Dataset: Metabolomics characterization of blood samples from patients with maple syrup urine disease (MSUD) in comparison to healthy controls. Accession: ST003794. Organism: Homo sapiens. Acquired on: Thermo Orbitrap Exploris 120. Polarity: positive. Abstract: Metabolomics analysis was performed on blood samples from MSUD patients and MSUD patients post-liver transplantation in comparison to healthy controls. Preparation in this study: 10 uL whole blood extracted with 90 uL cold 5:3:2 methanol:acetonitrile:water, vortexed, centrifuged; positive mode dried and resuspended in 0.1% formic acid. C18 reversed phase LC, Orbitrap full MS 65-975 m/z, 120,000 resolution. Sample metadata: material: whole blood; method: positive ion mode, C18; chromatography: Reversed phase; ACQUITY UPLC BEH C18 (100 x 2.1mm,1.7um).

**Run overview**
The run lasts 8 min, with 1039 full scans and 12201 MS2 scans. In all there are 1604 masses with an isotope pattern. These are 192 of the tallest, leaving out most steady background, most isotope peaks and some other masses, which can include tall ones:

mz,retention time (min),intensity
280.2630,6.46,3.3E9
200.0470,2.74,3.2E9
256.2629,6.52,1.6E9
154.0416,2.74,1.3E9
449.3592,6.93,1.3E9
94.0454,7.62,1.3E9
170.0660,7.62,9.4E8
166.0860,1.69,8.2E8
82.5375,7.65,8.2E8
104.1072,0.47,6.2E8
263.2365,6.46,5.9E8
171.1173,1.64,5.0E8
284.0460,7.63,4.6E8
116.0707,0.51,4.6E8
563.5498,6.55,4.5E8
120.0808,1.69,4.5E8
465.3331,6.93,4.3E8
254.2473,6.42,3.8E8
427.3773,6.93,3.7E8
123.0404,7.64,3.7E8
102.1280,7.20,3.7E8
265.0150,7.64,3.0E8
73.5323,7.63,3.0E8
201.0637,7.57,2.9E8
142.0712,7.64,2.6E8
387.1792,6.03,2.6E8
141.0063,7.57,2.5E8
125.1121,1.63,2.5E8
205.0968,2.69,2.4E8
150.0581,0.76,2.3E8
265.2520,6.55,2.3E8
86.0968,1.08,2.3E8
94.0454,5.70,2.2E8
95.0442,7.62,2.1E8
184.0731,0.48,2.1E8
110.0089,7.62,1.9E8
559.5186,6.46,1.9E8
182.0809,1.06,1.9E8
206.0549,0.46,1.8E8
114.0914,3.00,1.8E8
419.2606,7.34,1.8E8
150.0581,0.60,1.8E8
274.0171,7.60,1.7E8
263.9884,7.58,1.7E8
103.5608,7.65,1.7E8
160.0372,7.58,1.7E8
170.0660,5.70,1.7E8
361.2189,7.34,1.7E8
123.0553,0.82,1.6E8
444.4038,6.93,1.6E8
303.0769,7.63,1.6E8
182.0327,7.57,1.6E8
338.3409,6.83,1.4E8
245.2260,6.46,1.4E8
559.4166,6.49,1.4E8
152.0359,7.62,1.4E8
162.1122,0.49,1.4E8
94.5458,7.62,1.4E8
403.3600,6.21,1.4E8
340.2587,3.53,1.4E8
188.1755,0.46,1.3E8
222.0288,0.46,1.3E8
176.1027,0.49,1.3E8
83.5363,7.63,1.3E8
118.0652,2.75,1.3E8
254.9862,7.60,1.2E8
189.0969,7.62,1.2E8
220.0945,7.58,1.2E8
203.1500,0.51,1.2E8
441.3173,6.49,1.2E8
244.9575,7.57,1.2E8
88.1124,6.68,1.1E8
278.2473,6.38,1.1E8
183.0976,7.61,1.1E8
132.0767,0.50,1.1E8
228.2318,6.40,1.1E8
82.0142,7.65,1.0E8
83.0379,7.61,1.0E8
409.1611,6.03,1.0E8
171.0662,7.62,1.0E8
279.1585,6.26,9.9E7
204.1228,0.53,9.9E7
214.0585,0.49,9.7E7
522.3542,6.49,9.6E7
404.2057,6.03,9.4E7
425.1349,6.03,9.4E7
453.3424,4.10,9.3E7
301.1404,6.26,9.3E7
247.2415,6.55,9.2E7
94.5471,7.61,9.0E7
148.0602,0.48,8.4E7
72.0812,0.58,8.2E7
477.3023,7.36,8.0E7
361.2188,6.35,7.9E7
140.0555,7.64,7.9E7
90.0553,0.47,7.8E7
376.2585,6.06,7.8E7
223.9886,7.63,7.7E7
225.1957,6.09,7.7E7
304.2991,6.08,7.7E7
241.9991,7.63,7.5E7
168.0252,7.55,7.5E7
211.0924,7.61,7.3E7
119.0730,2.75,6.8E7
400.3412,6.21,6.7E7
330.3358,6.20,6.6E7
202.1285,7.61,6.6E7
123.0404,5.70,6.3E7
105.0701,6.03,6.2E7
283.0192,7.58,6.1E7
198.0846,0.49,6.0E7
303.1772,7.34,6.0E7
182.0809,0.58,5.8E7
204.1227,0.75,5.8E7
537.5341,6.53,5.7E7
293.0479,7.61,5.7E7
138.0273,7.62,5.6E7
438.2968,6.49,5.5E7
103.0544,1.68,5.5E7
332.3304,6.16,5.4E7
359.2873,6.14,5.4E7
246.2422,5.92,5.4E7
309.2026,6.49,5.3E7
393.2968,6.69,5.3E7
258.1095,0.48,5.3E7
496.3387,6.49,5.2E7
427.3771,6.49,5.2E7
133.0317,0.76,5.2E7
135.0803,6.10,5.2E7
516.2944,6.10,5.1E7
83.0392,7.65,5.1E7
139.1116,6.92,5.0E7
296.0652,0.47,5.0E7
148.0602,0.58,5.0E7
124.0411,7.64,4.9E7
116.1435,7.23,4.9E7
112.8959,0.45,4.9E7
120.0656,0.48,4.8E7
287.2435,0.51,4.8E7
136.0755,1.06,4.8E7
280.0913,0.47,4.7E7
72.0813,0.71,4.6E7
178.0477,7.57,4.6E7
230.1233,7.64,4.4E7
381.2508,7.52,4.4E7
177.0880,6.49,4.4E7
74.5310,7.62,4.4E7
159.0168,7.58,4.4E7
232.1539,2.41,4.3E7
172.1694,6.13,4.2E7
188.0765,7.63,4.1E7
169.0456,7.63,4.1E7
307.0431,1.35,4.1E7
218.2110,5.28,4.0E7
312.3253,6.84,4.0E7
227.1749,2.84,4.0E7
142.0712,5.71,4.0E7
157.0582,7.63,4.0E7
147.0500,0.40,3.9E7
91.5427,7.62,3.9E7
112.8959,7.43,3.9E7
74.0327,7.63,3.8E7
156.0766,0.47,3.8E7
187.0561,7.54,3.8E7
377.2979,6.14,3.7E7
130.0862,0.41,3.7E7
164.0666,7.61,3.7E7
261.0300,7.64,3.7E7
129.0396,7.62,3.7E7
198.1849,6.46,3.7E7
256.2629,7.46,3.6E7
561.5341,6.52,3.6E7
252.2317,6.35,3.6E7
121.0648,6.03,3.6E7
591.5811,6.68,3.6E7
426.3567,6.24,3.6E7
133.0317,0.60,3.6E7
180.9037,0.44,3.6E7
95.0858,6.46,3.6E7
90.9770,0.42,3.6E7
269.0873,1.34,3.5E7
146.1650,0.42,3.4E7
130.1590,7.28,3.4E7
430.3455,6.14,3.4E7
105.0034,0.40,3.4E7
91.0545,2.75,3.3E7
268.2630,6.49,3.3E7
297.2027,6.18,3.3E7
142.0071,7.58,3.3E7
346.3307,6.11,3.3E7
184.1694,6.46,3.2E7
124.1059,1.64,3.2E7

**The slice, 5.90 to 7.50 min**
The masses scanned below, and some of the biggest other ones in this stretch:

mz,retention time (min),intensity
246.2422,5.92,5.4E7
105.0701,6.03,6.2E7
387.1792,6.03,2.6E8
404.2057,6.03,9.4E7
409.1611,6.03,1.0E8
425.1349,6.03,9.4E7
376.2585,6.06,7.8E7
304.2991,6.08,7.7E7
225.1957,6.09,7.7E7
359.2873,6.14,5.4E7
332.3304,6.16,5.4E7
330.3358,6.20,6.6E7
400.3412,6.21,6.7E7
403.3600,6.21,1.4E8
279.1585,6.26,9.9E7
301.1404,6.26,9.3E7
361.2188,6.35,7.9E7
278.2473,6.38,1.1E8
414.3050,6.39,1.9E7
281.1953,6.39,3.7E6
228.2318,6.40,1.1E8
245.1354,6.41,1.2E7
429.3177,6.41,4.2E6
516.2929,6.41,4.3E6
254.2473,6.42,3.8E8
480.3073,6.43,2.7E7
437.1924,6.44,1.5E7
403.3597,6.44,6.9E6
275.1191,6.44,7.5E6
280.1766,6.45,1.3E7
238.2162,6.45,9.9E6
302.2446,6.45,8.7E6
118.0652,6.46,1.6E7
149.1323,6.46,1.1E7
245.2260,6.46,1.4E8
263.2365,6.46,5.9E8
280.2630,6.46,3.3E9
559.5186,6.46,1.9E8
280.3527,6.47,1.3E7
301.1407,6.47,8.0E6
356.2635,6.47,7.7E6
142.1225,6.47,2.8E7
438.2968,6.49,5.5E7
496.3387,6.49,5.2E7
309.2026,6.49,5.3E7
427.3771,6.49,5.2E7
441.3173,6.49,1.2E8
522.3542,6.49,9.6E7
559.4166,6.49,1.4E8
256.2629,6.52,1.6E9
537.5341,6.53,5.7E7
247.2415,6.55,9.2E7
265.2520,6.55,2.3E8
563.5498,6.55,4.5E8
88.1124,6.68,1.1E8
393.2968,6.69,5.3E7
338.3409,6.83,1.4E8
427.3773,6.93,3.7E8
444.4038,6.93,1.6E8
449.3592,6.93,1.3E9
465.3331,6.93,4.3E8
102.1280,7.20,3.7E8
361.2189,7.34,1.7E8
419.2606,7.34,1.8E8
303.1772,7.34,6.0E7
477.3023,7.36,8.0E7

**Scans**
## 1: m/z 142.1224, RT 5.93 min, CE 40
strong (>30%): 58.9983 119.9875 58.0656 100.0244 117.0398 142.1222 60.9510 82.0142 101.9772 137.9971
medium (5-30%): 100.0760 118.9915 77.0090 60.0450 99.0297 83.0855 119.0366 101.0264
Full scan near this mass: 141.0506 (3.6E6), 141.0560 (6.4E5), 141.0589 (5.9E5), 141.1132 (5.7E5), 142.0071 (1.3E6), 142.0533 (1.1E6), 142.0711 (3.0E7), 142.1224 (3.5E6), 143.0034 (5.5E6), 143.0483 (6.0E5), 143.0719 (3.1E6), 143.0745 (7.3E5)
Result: Ion formula C8H16NO+; adduct and structure open. A better scan would help confirm this. Much of the strong signal is not assigned to this ion. The spectrum may be mixed.

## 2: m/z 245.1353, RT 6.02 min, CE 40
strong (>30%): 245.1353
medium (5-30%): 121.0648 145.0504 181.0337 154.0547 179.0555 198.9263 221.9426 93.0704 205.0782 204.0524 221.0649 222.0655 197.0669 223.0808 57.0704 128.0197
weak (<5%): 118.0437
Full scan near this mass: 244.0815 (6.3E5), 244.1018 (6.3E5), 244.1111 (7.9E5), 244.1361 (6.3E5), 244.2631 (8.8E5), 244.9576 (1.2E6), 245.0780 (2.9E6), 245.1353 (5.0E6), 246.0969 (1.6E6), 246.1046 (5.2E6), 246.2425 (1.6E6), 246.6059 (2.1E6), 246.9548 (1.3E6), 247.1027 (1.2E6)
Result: Fragments with one fitting formula: 93.0704 C7H9+, 57.0704 C4H9+. No formula scored well. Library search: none.

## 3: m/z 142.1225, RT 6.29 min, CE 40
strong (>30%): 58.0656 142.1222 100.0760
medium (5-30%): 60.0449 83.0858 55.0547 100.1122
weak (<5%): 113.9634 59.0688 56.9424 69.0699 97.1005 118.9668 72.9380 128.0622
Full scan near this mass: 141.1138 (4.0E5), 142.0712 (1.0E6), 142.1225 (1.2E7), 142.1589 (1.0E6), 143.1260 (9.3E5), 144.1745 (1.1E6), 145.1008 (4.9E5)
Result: Ion formula C8H16NO+; adduct and structure open. Estimated probability 0.99.
Peaks: 142.1222: C8H16NO+ precursor; 100.1122: C6H14N+; 100.0760: C5H10NO+; 83.0858: C6H11+; 60.0449: C2H6NO+; 58.0656: C3H8N+; 55.0547: C4H7+

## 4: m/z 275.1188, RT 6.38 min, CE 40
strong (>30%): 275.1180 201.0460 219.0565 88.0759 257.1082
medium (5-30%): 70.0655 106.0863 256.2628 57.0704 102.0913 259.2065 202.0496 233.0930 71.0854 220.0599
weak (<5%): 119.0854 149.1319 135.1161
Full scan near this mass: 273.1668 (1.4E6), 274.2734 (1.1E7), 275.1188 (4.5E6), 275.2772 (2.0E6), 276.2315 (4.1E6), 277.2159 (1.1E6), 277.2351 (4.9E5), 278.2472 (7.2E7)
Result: Losses from the precursor: H2O to 257.1082, C4H8 to 219.0565. Fragments with one fitting formula: 119.0854 C9H11+, 106.0863 C4H12NO2+, 102.0913 C5H12NO+, 88.0759 C4H10NO+, 71.0854 C5H11+, 70.0655 C4H8N+, 57.0704 C4H9+. No formula scored well. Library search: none.

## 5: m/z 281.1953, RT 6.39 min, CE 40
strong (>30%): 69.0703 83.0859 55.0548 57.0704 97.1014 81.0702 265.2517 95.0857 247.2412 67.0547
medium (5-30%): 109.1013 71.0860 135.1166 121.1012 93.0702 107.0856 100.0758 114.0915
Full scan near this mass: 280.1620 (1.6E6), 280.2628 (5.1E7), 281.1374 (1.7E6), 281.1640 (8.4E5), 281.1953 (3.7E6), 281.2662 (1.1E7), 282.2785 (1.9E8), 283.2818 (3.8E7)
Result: Ion formula probably C13H29O6+. Estimated probability 0.65. The spectrum may be mixed.
Peaks: 135.1166: C10H15+; 121.1012: C9H13+; 109.1013: C8H13+; 107.0856: C8H11+; 97.1014: C7H13+; 95.0857: C7H11+; 93.0702: C7H9+; 83.0859: C6H11+; 81.0702: C6H9+; 71.0860: C5H11+; 69.0703: C5H9+; 67.0547: C5H7+; 57.0704: C4H9+; 55.0548: C4H7+

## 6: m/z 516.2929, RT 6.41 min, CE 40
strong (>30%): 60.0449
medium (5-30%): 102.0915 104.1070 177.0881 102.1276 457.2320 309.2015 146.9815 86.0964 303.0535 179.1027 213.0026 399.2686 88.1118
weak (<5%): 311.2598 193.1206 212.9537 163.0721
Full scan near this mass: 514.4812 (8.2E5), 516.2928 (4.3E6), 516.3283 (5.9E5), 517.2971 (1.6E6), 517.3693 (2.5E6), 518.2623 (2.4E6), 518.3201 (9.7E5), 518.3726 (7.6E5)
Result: Fragments with one fitting formula: 104.1070 C5H14NO+, 102.1276 C6H16N+, 102.0915 C5H12NO+, 88.1118 C5H14N+, 86.0964 C5H12N+, 60.0449 C2H6NO+. No formula scored well. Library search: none.

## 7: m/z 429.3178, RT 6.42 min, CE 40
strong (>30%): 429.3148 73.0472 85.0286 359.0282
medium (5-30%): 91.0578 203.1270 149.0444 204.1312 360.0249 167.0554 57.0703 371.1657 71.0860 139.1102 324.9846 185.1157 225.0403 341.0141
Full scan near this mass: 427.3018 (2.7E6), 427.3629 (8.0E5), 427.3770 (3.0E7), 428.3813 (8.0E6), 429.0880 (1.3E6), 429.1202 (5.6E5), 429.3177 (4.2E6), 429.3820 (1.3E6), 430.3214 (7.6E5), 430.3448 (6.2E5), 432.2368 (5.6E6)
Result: Fragments with one fitting formula: 149.0444 C5H9O5+, 85.0286 C4H5O2+, 71.0860 C5H11+, 57.0703 C4H9+. No formula scored well. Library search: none.

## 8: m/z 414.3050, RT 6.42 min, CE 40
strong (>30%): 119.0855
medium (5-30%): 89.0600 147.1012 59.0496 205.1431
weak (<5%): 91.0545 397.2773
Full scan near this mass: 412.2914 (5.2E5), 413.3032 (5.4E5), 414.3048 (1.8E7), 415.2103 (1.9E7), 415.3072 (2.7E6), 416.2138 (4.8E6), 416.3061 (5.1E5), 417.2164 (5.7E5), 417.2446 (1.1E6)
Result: Likely formula C19H40O8 ([M+NH4]+, ion C19H44NO8+). Estimated probability 0.75.
Peaks: 205.1431: C10H21O4+; 147.1012: C7H15O3+; 119.0855: C9H11+; 91.0545: C7H7+; 89.0600: C4H9O2+; 59.0496: C3H7O+

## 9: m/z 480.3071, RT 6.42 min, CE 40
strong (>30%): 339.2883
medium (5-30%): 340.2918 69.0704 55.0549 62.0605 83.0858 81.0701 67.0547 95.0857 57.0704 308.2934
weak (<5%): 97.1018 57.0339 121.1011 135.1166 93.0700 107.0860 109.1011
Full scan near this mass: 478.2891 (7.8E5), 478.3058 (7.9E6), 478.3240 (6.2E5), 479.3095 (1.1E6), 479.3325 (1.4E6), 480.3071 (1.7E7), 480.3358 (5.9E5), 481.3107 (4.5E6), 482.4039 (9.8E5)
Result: LPE 18:1, C23H46NO7P, [M+H]+; lysophosphatidylethanolamine by its class-specific fragments.
Peaks: 121.1011: C9H13+; 97.1018: C7H13+; 95.0857: C7H11+; 83.0858: C6H11+; 81.0701: C6H9+; 69.0704: C5H9+; 67.0547: C5H7+; 62.0605: C2H8NO+; 57.0704: C4H9+; 57.0339: C3H5O+; 55.0549: C4H7+

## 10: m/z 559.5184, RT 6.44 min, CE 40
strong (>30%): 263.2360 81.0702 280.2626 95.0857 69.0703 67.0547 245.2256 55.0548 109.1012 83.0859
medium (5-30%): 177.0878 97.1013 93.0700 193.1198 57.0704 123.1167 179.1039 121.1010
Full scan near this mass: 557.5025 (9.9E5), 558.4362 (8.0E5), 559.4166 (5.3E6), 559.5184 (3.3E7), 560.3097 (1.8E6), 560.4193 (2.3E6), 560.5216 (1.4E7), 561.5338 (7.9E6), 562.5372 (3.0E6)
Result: Ion formula C36H67N2O2+; adduct and structure open. Estimated probability 0.99.
Peaks: 245.2256: C18H29+; 123.1167: C9H15+; 121.1010: C9H13+; 109.1012: C8H13+; 97.1013: C7H13+; 95.0857: C7H11+; 93.0700: C7H9+; 83.0859: C6H11+; 81.0702: C6H9+; 69.0703: C5H9+; 67.0547: C5H7+; 57.0704: C4H9+; 55.0548: C4H7+

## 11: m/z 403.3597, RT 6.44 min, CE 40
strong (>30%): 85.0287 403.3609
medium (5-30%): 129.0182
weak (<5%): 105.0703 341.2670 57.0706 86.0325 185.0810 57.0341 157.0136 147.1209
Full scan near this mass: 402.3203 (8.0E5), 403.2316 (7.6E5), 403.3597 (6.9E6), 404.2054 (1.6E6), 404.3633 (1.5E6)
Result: Fragments with one fitting formula: 129.0182 C5H5O4+, 85.0287 C4H5O2+. No formula scored well. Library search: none.

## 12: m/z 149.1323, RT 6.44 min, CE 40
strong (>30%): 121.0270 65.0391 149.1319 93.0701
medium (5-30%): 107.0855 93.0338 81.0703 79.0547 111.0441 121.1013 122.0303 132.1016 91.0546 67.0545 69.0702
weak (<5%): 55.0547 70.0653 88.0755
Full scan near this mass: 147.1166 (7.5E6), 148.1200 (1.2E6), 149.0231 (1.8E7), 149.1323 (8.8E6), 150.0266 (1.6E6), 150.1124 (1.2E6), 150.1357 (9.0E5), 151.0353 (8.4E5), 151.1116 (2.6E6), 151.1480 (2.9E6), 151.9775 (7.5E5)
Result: Ion formula C11H17+; adduct and structure open. Estimated probability 1.00. The spectrum may be mixed.
Peaks: 149.1319: C11H17+ precursor; 121.1013: C9H13+; 107.0855: C8H11+; 93.0701: C7H9+; 91.0546: C7H7+; 81.0703: C6H9+; 79.0547: C6H7+; 69.0702: C5H9+; 67.0545: C5H7+; 65.0391: C5H5+; 55.0547: C4H7+

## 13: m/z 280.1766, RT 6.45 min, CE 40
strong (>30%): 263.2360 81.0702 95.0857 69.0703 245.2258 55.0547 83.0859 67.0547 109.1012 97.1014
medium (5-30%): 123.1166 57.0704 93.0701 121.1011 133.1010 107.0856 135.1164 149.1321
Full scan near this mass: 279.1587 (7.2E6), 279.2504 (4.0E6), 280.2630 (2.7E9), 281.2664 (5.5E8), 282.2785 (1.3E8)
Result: Fragments with one fitting formula: 149.1321 C11H17+, 135.1164 C10H15+, 133.1010 C10H13+, 123.1166 C9H15+, 121.1011 C9H13+, 109.1012 C8H13+, 107.0856 C8H11+, 97.1014 C7H13+, 83.0859 C6H11+, 69.0703 C5H9+, 67.0547 C5H7+, 57.0704 C4H9+, 55.0547 C4H7+. No formula scored well. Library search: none. The spectrum may be mixed.

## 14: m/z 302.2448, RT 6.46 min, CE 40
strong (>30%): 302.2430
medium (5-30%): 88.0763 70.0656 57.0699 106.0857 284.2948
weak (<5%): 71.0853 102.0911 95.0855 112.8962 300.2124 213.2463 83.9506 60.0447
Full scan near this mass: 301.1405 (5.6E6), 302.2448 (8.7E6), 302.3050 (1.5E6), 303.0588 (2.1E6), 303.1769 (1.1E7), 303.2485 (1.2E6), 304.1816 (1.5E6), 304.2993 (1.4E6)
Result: Fragments with one fitting formula: 102.0911 C5H12NO+, 95.0855 C7H11+, 71.0853 C5H11+, 70.0656 C4H8N+, 60.0447 C2H6NO+, 57.0699 C4H9+. Formula candidates: C18H33NNaO+ 0.10. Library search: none.

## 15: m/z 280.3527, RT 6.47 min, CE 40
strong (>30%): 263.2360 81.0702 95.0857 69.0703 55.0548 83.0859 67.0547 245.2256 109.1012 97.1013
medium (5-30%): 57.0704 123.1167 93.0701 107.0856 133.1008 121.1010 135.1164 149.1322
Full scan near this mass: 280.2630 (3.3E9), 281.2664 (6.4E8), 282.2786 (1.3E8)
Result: Fragments with one fitting formula: 69.0703 C5H9+, 67.0547 C5H7+, 57.0704 C4H9+, 55.0548 C4H7+. No formula scored well. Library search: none. The spectrum may be mixed.

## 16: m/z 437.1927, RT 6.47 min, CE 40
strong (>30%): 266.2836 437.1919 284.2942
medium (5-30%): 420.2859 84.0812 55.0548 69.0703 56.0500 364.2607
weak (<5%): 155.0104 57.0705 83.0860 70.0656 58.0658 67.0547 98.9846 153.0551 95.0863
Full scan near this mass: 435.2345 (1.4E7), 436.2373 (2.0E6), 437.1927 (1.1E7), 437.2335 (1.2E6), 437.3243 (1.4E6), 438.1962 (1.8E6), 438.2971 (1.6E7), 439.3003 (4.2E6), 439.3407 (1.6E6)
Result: Fragments with one fitting formula: 84.0812 C5H10N+, 69.0703 C5H9+, 56.0500 C3H6N+, 55.0548 C4H7+. No formula scored well. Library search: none.

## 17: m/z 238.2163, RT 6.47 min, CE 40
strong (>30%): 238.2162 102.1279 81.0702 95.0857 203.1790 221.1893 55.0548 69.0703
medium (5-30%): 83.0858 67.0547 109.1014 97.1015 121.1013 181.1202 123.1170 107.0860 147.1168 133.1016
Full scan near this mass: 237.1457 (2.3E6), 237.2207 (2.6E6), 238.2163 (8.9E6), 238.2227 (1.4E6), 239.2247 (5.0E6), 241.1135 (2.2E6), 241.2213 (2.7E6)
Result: Ion formula probably C15H28NO+. Estimated probability 0.69.
Peaks: 238.2162: C15H28NO+ precursor; 221.1893: C15H25O+; 203.1790: C15H23+; 123.1170: C9H15+; 121.1013: C9H13+; 109.1014: C8H13+; 107.0860: C8H11+; 102.1279: C6H16N+; 97.1015: C7H13+; 95.0857: C7H11+; 83.0858: C6H11+; 81.0702: C6H9+; 69.0703: C5H9+; 67.0547: C5H7+; 55.0548: C4H7+

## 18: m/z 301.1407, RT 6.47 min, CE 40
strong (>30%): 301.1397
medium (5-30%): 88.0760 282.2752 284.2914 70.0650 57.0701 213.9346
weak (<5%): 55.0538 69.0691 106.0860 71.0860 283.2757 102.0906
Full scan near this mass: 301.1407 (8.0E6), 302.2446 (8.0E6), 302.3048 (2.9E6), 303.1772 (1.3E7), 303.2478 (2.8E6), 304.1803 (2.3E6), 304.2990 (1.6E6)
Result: Fragments with one fitting formula: 106.0860 C4H12NO2+, 88.0760 C4H10NO+, 71.0860 C5H11+, 70.0650 C4H8N+, 57.0701 C4H9+, 55.0538 C4H7+. No formula scored well. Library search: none.

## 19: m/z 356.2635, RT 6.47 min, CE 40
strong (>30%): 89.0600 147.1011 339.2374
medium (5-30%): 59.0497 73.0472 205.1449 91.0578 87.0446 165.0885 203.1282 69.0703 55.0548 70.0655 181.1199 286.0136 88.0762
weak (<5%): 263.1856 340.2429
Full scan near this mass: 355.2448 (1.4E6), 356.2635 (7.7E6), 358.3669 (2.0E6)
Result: Likely formula C16H34O7 ([M+NH4]+, ion C16H38NO7+). Estimated probability 0.85.
Peaks: 339.2374: C16H35O7+; 263.1856: C13H27O5+; 147.1011: C7H15O3+; 89.0600: C4H9O2+; 87.0446: C4H7O2+; 69.0703: C5H9+; 59.0497: C3H7O+; 55.0548: C4H7+

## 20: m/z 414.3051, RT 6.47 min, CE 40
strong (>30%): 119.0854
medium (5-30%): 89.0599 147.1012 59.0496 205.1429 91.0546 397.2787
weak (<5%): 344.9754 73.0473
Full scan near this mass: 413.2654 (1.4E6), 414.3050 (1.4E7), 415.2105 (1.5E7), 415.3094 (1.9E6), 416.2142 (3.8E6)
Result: Likely formula C19H40O8 ([M+NH4]+, ion C19H44NO8+). Estimated probability 0.76.
Peaks: 397.2787: C19H41O8+; 205.1429: C10H21O4+; 147.1012: C7H15O3+; 119.0854: C9H11+; 91.0546: C7H7+; 89.0599: C4H9O2+; 59.0496: C3H7O+

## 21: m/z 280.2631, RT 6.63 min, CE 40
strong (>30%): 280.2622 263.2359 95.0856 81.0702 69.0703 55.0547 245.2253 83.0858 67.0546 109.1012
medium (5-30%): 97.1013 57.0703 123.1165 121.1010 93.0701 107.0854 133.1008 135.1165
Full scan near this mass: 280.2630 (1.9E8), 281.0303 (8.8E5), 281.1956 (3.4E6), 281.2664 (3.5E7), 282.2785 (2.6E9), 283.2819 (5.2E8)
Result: Ion formula C18H34NO+; adduct and structure open. Possibly formed in the source. Estimated probability 1.00.
Peaks: 280.2622: C18H34NO+ precursor; 135.1165: C10H15+; 133.1008: C10H13+; 123.1165: C9H15+; 121.1010: C9H13+; 109.1012: C8H13+; 107.0854: C8H11+; 97.1013: C7H13+; 95.0856: C7H11+; 93.0701: C7H9+; 83.0858: C6H11+; 81.0702: C6H9+; 69.0703: C5H9+; 67.0546: C5H7+; 57.0703: C4H9+; 55.0547: C4H7+

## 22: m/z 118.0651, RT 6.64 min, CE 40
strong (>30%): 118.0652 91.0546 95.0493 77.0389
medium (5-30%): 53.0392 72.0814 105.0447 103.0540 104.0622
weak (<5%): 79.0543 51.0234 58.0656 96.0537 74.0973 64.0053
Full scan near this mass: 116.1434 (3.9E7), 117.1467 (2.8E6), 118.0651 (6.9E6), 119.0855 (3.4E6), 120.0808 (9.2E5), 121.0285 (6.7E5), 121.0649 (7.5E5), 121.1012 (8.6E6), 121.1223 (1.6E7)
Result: Ion formula probably C8H8N+. Possibly formed in the source. Estimated probability 0.64.
Peaks: 118.0652: C8H8N+ precursor; 91.0546: C7H7+; 79.0543: C6H7+; 77.0389: C6H5+; 53.0392: C4H5+; 51.0234: C4H3+

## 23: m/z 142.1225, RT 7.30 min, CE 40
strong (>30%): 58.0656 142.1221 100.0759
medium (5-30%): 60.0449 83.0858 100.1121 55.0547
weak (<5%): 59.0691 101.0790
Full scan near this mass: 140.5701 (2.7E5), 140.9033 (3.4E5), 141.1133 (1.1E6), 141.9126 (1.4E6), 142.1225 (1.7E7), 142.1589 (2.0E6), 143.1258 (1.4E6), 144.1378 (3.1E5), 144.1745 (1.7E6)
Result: Ion formula C8H16NO+; adduct and structure open. Estimated probability 0.99.
Peaks: 142.1221: C8H16NO+ precursor; 100.1121: C6H14N+; 100.0759: C5H10NO+; 83.0858: C6H11+; 60.0449: C2H6NO+; 58.0656: C3H8N+; 55.0547: C4H7+

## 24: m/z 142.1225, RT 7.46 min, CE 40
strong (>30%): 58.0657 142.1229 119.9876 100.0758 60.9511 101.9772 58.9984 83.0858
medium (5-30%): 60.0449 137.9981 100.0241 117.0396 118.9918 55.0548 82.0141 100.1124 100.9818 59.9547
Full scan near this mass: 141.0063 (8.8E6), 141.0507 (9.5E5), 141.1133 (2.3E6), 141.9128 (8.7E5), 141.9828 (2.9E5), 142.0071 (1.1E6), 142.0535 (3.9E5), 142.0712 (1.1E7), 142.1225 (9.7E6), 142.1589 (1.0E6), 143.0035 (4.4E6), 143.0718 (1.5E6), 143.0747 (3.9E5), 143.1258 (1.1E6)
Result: Ion formula C8H16NO+; adduct and structure open. A better scan would help confirm this. The spectrum may be mixed.

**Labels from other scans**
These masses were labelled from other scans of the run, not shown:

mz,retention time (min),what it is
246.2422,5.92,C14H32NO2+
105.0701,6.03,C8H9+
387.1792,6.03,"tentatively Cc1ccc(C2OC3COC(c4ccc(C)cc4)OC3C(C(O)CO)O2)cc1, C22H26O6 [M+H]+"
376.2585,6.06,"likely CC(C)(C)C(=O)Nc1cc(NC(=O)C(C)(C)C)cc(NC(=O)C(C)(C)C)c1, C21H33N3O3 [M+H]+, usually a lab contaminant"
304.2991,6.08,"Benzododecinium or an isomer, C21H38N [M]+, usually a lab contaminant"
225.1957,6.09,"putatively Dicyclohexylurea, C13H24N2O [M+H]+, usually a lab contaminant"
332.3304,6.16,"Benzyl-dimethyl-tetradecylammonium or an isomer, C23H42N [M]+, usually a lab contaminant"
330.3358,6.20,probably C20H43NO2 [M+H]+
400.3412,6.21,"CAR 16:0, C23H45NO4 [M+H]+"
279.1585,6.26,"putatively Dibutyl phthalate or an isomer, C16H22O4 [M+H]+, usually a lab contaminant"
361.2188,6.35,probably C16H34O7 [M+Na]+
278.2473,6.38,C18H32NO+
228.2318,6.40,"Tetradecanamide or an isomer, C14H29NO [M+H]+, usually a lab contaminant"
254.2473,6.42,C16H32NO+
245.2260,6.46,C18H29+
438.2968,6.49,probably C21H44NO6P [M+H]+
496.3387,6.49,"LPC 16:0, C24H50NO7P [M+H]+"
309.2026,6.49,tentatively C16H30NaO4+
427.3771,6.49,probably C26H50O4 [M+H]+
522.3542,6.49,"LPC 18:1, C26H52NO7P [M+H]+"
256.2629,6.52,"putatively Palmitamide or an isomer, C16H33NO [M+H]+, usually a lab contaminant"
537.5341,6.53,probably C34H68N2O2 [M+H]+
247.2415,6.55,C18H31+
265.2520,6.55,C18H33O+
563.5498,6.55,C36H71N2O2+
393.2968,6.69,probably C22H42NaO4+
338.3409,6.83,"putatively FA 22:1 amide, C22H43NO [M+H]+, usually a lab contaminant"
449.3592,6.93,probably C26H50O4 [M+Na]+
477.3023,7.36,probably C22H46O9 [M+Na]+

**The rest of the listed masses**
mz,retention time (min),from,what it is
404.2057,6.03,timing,probably [M+NH4]+ of the molecule that gives 387.1792 (C22H26O6)
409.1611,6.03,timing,probably [M+Na]+ of the molecule that gives 387.1792 (C22H26O6)
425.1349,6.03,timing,probably [M+K]+ of the molecule that gives 387.1792 (C22H26O6)
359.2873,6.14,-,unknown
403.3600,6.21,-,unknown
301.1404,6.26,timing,"probably [M+Na]+ of the molecule that gives 279.1585 (putatively Dibutyl phthalate or an isomer), usually a lab contaminant"
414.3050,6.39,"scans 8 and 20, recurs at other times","probably C19H40O8 [M+NH4]+ (perhaps background, or a peak's tail)"
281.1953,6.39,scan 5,tentatively C13H29O6+ (the spectrum may be mixed)
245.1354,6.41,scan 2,unknown
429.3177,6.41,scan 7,unknown
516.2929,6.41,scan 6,unknown
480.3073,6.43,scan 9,"LPE 18:1, C23H46NO7P [M+H]+"
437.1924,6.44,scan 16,unknown
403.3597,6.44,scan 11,unknown
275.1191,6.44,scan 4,unknown
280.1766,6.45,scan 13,unknown
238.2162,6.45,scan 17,tentatively C15H28NO+
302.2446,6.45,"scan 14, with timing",probably [M+Na]+ of the molecule that gives 280.2630 (C18H33NO)
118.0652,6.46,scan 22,tentatively C8H8N+
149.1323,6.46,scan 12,C11H17+ (the spectrum may be mixed)
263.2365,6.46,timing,probably [M+H-NH3]+ of the molecule that gives 280.2630 (C18H33NO)
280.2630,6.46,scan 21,"C18H34NO+, which with 302.2446, 559.5186 and 263.2365 fits [M+H]+ of C18H33NO"
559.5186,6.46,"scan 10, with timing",probably [2M+H]+ of the molecule that gives 280.2630 (C18H33NO)
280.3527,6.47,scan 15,unknown
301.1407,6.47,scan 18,unknown
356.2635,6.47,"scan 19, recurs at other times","probably C16H34O7 [M+NH4]+ (perhaps background, or a peak's tail)"
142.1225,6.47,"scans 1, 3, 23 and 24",probably C8H16NO+ (the spectrum may be mixed)
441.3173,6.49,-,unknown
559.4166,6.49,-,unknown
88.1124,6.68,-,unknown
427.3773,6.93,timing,probably [M+H]+ of the molecule that gives 449.3592 (C26H50O4)
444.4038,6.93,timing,probably [M+NH4]+ of the molecule that gives 449.3592 (C26H50O4)
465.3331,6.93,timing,probably [M+K]+ of the molecule that gives 449.3592 (C26H50O4)
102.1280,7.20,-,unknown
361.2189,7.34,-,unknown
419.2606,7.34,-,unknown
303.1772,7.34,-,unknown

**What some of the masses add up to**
- At 6.03 min, 4 masses probably come from one molecule, tentatively Cc1ccc(C2OC3COC(c4ccc(C)cc4)OC3C(C(O)CO)O2)cc1 (C22H26O6): 387.1792 [M+H]+, 409.1611 [M+Na]+, 404.2057 [M+NH4]+ and 425.1349 [M+K]+.
- At 6.26 min, 2 masses probably come from one molecule, putatively Dibutyl phthalate or an isomer (C16H22O4), usually a lab contaminant: 279.1585 [M+H]+ and 301.1404 [M+Na]+.
- At 6.46 min, 4 masses probably come from one molecule, C18H33NO: 280.2630 [M+H]+, 302.2446 [M+Na]+, 559.5186 [2M+H]+ and 263.2365 [M+H-NH3]+.
- At 6.93 min, 4 masses probably come from one molecule, C26H50O4: 449.3592 [M+Na]+, 427.3773 [M+H]+, 444.4038 [M+NH4]+ and 465.3331 [M+K]+.